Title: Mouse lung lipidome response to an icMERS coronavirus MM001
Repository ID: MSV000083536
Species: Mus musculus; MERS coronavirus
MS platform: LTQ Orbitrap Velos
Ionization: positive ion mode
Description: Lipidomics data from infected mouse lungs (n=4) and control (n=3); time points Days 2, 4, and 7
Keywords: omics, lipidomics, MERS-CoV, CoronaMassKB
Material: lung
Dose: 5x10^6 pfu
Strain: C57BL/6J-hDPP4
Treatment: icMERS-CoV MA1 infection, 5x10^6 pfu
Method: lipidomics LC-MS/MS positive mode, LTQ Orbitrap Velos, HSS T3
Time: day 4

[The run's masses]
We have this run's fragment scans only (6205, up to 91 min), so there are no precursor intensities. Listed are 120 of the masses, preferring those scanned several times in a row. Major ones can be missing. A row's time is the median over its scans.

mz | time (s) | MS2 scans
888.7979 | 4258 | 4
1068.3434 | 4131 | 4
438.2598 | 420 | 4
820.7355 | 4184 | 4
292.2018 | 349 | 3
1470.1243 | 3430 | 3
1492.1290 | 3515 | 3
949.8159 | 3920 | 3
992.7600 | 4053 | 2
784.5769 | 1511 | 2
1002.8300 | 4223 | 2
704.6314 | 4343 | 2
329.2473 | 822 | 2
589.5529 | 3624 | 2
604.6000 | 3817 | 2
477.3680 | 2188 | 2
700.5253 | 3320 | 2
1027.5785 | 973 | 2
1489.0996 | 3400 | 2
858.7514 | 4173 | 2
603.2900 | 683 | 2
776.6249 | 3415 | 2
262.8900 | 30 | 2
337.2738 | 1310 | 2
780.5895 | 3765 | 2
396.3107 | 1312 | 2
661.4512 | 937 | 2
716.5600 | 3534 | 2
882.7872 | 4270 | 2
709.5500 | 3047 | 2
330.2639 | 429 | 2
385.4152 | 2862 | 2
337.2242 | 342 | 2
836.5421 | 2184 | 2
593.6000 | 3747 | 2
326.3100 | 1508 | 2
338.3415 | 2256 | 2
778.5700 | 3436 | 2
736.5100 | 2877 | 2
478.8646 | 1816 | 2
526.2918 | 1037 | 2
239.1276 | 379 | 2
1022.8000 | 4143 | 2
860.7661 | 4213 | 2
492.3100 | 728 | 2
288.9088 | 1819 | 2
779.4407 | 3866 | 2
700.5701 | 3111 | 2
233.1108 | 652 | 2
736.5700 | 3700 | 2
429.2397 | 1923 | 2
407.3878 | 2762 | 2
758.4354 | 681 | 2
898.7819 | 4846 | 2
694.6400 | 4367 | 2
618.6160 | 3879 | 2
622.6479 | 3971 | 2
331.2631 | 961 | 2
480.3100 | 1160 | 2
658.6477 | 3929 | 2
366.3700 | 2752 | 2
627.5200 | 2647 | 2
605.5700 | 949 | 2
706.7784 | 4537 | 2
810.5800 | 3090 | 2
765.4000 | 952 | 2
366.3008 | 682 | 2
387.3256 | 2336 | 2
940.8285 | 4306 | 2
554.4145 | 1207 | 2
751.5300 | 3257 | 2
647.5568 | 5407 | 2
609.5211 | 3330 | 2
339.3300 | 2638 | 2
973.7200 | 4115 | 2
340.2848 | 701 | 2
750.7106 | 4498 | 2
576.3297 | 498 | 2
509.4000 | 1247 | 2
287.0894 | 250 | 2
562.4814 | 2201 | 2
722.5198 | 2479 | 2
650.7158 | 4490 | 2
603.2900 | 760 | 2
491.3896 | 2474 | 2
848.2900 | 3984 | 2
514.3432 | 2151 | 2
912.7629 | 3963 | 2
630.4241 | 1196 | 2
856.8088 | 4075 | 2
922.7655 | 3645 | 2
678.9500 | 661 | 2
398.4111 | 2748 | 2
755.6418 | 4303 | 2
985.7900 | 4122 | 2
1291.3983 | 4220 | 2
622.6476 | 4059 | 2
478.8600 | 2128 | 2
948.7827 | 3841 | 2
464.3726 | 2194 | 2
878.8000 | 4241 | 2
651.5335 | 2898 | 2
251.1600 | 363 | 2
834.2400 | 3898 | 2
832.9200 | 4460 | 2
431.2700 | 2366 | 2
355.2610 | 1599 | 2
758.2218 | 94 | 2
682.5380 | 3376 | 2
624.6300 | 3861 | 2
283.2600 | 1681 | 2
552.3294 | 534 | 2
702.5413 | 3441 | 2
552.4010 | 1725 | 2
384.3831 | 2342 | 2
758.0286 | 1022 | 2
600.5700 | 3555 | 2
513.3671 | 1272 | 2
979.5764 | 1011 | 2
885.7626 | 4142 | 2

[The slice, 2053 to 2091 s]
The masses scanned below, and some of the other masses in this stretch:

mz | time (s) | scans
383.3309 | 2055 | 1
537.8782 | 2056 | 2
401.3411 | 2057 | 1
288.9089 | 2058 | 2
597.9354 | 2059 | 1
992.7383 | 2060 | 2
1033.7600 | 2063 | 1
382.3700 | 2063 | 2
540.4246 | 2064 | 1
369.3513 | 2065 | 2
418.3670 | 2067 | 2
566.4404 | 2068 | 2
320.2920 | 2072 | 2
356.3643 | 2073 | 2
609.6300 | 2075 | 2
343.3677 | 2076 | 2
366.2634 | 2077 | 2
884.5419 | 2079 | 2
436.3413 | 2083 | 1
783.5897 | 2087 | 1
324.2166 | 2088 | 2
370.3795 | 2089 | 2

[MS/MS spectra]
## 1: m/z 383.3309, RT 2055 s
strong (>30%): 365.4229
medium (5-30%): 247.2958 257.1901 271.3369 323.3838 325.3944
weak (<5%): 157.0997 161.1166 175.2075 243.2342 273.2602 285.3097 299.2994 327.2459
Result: Tentative composition C27H43O+. This ion alone may not settle the call.

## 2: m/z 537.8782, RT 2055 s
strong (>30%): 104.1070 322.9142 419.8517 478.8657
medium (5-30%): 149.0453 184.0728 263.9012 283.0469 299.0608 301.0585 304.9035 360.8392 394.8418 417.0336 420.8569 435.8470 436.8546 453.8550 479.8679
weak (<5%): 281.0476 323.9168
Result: Likely inorganic or metal-containing ion. Confidence 0.80.

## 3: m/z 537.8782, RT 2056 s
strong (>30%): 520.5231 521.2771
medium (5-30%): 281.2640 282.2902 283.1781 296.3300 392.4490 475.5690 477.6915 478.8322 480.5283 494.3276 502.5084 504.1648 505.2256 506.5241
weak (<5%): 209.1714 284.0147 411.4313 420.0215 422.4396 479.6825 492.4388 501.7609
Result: Likely inorganic or metal-containing ion. A better scan would help confirm this. Confidence 0.78.

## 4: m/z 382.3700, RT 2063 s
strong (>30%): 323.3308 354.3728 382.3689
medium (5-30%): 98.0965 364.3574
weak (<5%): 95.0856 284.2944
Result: Tentative formulas, best first: C24H48NO2+ 0.78. Top candidate: [M+H]+ of C24H47NO2. Assuming C24H48NO2+: assigned ions: 364.3574 C24H46NO+, 354.3728 C23H48NO+, 323.3308 C22H43O+, 98.0965 C6H12N+. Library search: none.

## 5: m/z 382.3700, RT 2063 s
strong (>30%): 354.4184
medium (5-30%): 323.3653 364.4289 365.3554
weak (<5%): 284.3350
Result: Tentative composition C24H48NO2+. Some main peaks are unassigned, so the spectrum may be mixed.

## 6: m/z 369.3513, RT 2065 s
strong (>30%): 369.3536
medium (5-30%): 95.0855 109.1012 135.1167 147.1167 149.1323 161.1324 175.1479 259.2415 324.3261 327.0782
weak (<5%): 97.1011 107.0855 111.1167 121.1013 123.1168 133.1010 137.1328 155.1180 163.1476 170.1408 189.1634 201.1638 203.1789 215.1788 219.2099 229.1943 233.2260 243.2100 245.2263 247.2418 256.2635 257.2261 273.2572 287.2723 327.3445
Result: Ion formula C27H45+; adduct and structure open. Confidence 1.00. Class: Steroids and steroid derivatives.
Ranked candidates: 0.29 Cholesterol, CC(C)CCCC(C)C1CCC2C3CC=C4CC(O)CCC4(C)C3CCC12C as [M+H-H2O]+; 0.10 5-beta-cholestan-3-beta,6-beta-diol, CC(C)CCCC(C)C1CCC2C3CC(O)C4CC(O)CCC4(C)C3CCC12C as [M+H-2H2O]+; 0.05 CC(C)CCCC(C)C1CCC2C3CCC4CC(O)CC(O)C4(C)C3CCC12C as [M+H-2H2O]+; 0.04 5beta-cholestane-3alpha,7alpha-diol, CC(C)CCCC(C)C1CCC2C3C(O)CC4CC(O)CCC4(C)C3CCC12C as [M+H-2H2O]+; 0.03 5alpha-Hydroxycholesterol, CC(C)CCCC(C)C1CCC2C3CCC4(O)CC(O)CCC4(C)C3CCC12C as [M+H-2H2O]+; 0.49 something else
Assigned peaks: m/z 95.0855 C7H11+; m/z 97.1011 C7H13+; m/z 107.0855 C8H11+; m/z 109.1012 C8H13+; m/z 111.1167 C8H15+; m/z 121.1013 C9H13+; m/z 123.1168 C9H15+; m/z 133.1010 C10H13+; m/z 135.1167 C10H15+; m/z 137.1328 C10H17+; m/z 147.1167 C11H15+; m/z 149.1323 C11H17+; m/z 161.1324 C12H17+; m/z 163.1476 C12H19+; m/z 175.1479 C13H19+; m/z 189.1634 C14H21+; m/z 201.1638 C15H21+; m/z 203.1789 C15H23+; m/z 215.1788 C16H23+; m/z 219.2099 C16H27+; m/z 229.1943 C17H25+; m/z 233.2260 C17H29+; m/z 243.2100 C18H27+; m/z 245.2263 C18H29+; m/z 247.2418 C18H31+; m/z 257.2261 C19H29+; m/z 259.2415 C19H31+; m/z 273.2572 C20H33+ (C7H12 lost); m/z 287.2723 C21H35+ (C6H10 lost); m/z 369.3536 C27H45+ (precursor)

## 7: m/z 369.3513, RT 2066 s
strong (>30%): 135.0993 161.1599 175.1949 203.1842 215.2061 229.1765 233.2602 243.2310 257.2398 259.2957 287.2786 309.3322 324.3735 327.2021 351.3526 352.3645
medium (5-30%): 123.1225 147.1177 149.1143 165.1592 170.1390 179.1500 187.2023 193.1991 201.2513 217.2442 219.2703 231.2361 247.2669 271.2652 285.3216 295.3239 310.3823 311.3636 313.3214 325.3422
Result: Ion formula C27H45+; adduct and structure open. A better scan would help confirm this. Some main peaks are unassigned, so the spectrum may be mixed.

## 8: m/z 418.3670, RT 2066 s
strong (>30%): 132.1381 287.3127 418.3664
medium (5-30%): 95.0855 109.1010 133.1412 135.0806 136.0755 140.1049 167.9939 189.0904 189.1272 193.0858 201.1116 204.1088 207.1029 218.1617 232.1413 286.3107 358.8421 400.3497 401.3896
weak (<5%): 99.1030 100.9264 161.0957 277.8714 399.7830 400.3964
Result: Tentative composition C27H48NO2+. Confidence 0.84.
Assigned peaks: m/z 95.0855 C7H11+; m/z 109.1010 C8H13+; m/z 132.1381 C7H18NO+; m/z 135.0806 C9H11O+; m/z 136.0755 C8H10NO+; m/z 161.0957 C11H13O+; m/z 189.0904 C12H13O2+; m/z 189.1272 C13H17O+; m/z 286.3107 C18H40NO+; m/z 418.3664 C27H48NO2+ (precursor)

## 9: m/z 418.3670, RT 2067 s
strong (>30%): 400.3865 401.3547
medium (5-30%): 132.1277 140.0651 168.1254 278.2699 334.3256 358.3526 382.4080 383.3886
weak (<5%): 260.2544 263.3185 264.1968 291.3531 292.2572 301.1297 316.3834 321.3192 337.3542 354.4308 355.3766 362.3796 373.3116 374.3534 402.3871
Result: Tentative composition C27H48NO2+. Some main peaks are unassigned, so the spectrum may be mixed.

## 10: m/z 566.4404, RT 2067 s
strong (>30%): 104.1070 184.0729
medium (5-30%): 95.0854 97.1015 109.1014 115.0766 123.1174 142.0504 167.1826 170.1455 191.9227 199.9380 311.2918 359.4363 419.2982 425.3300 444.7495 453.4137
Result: Small ions: 142.0504 C6H8NO3+, 123.1174 C9H15+, 109.1014 C8H13+, 104.1070 C5H14NO+, 97.1015 C7H13+, 95.0854 C7H11+. Formula: undetermined. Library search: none.

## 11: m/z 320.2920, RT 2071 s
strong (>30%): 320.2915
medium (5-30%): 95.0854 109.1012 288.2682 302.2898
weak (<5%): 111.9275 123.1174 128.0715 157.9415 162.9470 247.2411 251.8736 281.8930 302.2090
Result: Small ions: 109.1012 C8H13+, 95.0854 C7H11+. Tentative formulas, best first: C21H38NO+ 0.23. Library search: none.

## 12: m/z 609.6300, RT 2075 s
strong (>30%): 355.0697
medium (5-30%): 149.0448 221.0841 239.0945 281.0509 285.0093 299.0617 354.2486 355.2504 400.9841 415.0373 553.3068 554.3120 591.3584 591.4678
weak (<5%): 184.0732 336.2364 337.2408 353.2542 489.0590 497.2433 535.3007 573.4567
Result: Likely siloxane background ion. Confidence 0.95.

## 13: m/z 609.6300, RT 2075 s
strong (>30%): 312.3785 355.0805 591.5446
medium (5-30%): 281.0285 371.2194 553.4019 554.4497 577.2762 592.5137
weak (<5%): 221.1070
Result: Likely siloxane background ion. A better scan would help confirm this. Confidence 0.93.

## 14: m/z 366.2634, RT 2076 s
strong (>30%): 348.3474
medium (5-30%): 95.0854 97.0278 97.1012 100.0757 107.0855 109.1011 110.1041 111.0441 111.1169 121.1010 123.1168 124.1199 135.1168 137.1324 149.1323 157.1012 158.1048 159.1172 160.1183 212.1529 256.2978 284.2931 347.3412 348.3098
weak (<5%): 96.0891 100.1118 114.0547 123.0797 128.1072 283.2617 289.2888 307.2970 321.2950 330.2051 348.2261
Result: Small ions: 159.1172 C12H15+, 157.1012 C12H13+, 149.1323 C11H17+, 137.1324 C10H17+, 135.1168 C10H15+, 123.1168 C9H15+, 121.1010 C9H13+, 111.1169 C8H15+, 109.1011 C8H13+, 107.0855 C8H11+, 97.1012 C7H13+, 95.0854 C7H11+. Formula: undetermined. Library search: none.

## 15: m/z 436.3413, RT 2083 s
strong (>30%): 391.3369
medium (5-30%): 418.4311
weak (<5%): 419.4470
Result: Tentative composition C26H46NO4+. Some main peaks are unassigned, so the spectrum may be mixed.

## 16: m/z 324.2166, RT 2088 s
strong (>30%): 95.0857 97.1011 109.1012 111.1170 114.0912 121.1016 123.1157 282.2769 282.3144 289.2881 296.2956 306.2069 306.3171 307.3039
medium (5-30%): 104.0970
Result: Tentative composition C18H30NO4+. Confidence 0.51.
Assigned peaks: m/z 95.0857 C7H11+; m/z 97.1011 C7H13+; m/z 109.1012 C8H13+; m/z 111.1170 C8H15+; m/z 114.0912 C6H12NO+; m/z 121.1016 C9H13+; m/z 123.1157 C9H15+; m/z 306.2069 C18H28NO3+ (H2O lost)

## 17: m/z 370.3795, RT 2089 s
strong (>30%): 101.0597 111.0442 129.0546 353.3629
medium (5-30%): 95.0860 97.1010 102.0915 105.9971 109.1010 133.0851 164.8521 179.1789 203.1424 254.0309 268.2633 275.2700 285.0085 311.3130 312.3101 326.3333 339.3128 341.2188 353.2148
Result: Small ions: 109.1010 C8H13+, 97.1010 C7H13+, 95.0860 C7H11+. Formula: undetermined. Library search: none.

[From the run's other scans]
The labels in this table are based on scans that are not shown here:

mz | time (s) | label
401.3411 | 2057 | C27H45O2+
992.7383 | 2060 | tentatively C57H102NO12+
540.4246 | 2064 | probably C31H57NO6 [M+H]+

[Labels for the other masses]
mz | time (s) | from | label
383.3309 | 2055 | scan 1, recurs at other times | tentatively C27H43O+ (perhaps background, or a peak's tail)
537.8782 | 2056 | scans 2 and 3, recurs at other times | probably an inorganic or metal-containing ion (perhaps background, or a peak's tail)
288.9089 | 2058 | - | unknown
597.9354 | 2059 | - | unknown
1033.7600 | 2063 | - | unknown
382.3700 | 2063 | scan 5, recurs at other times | tentatively C24H48NO2+ (the spectrum may be mixed) (perhaps background, or a peak's tail)
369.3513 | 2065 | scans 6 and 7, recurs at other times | C27H45+ (perhaps background, or a peak's tail)
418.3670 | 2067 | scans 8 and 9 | tentatively C27H48NO2+
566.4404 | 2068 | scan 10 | unknown
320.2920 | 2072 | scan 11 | unknown
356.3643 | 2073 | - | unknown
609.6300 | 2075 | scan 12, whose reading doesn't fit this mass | unknown
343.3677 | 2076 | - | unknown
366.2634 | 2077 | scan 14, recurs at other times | unknown (perhaps background, or a peak's tail)
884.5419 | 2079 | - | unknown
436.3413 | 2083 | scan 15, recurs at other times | tentatively C26H46NO4+ (the spectrum may be mixed) (perhaps background, or a peak's tail)
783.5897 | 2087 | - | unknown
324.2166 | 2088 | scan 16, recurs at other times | tentatively C18H30NO4+ (perhaps background, or a peak's tail)
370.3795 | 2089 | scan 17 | unknown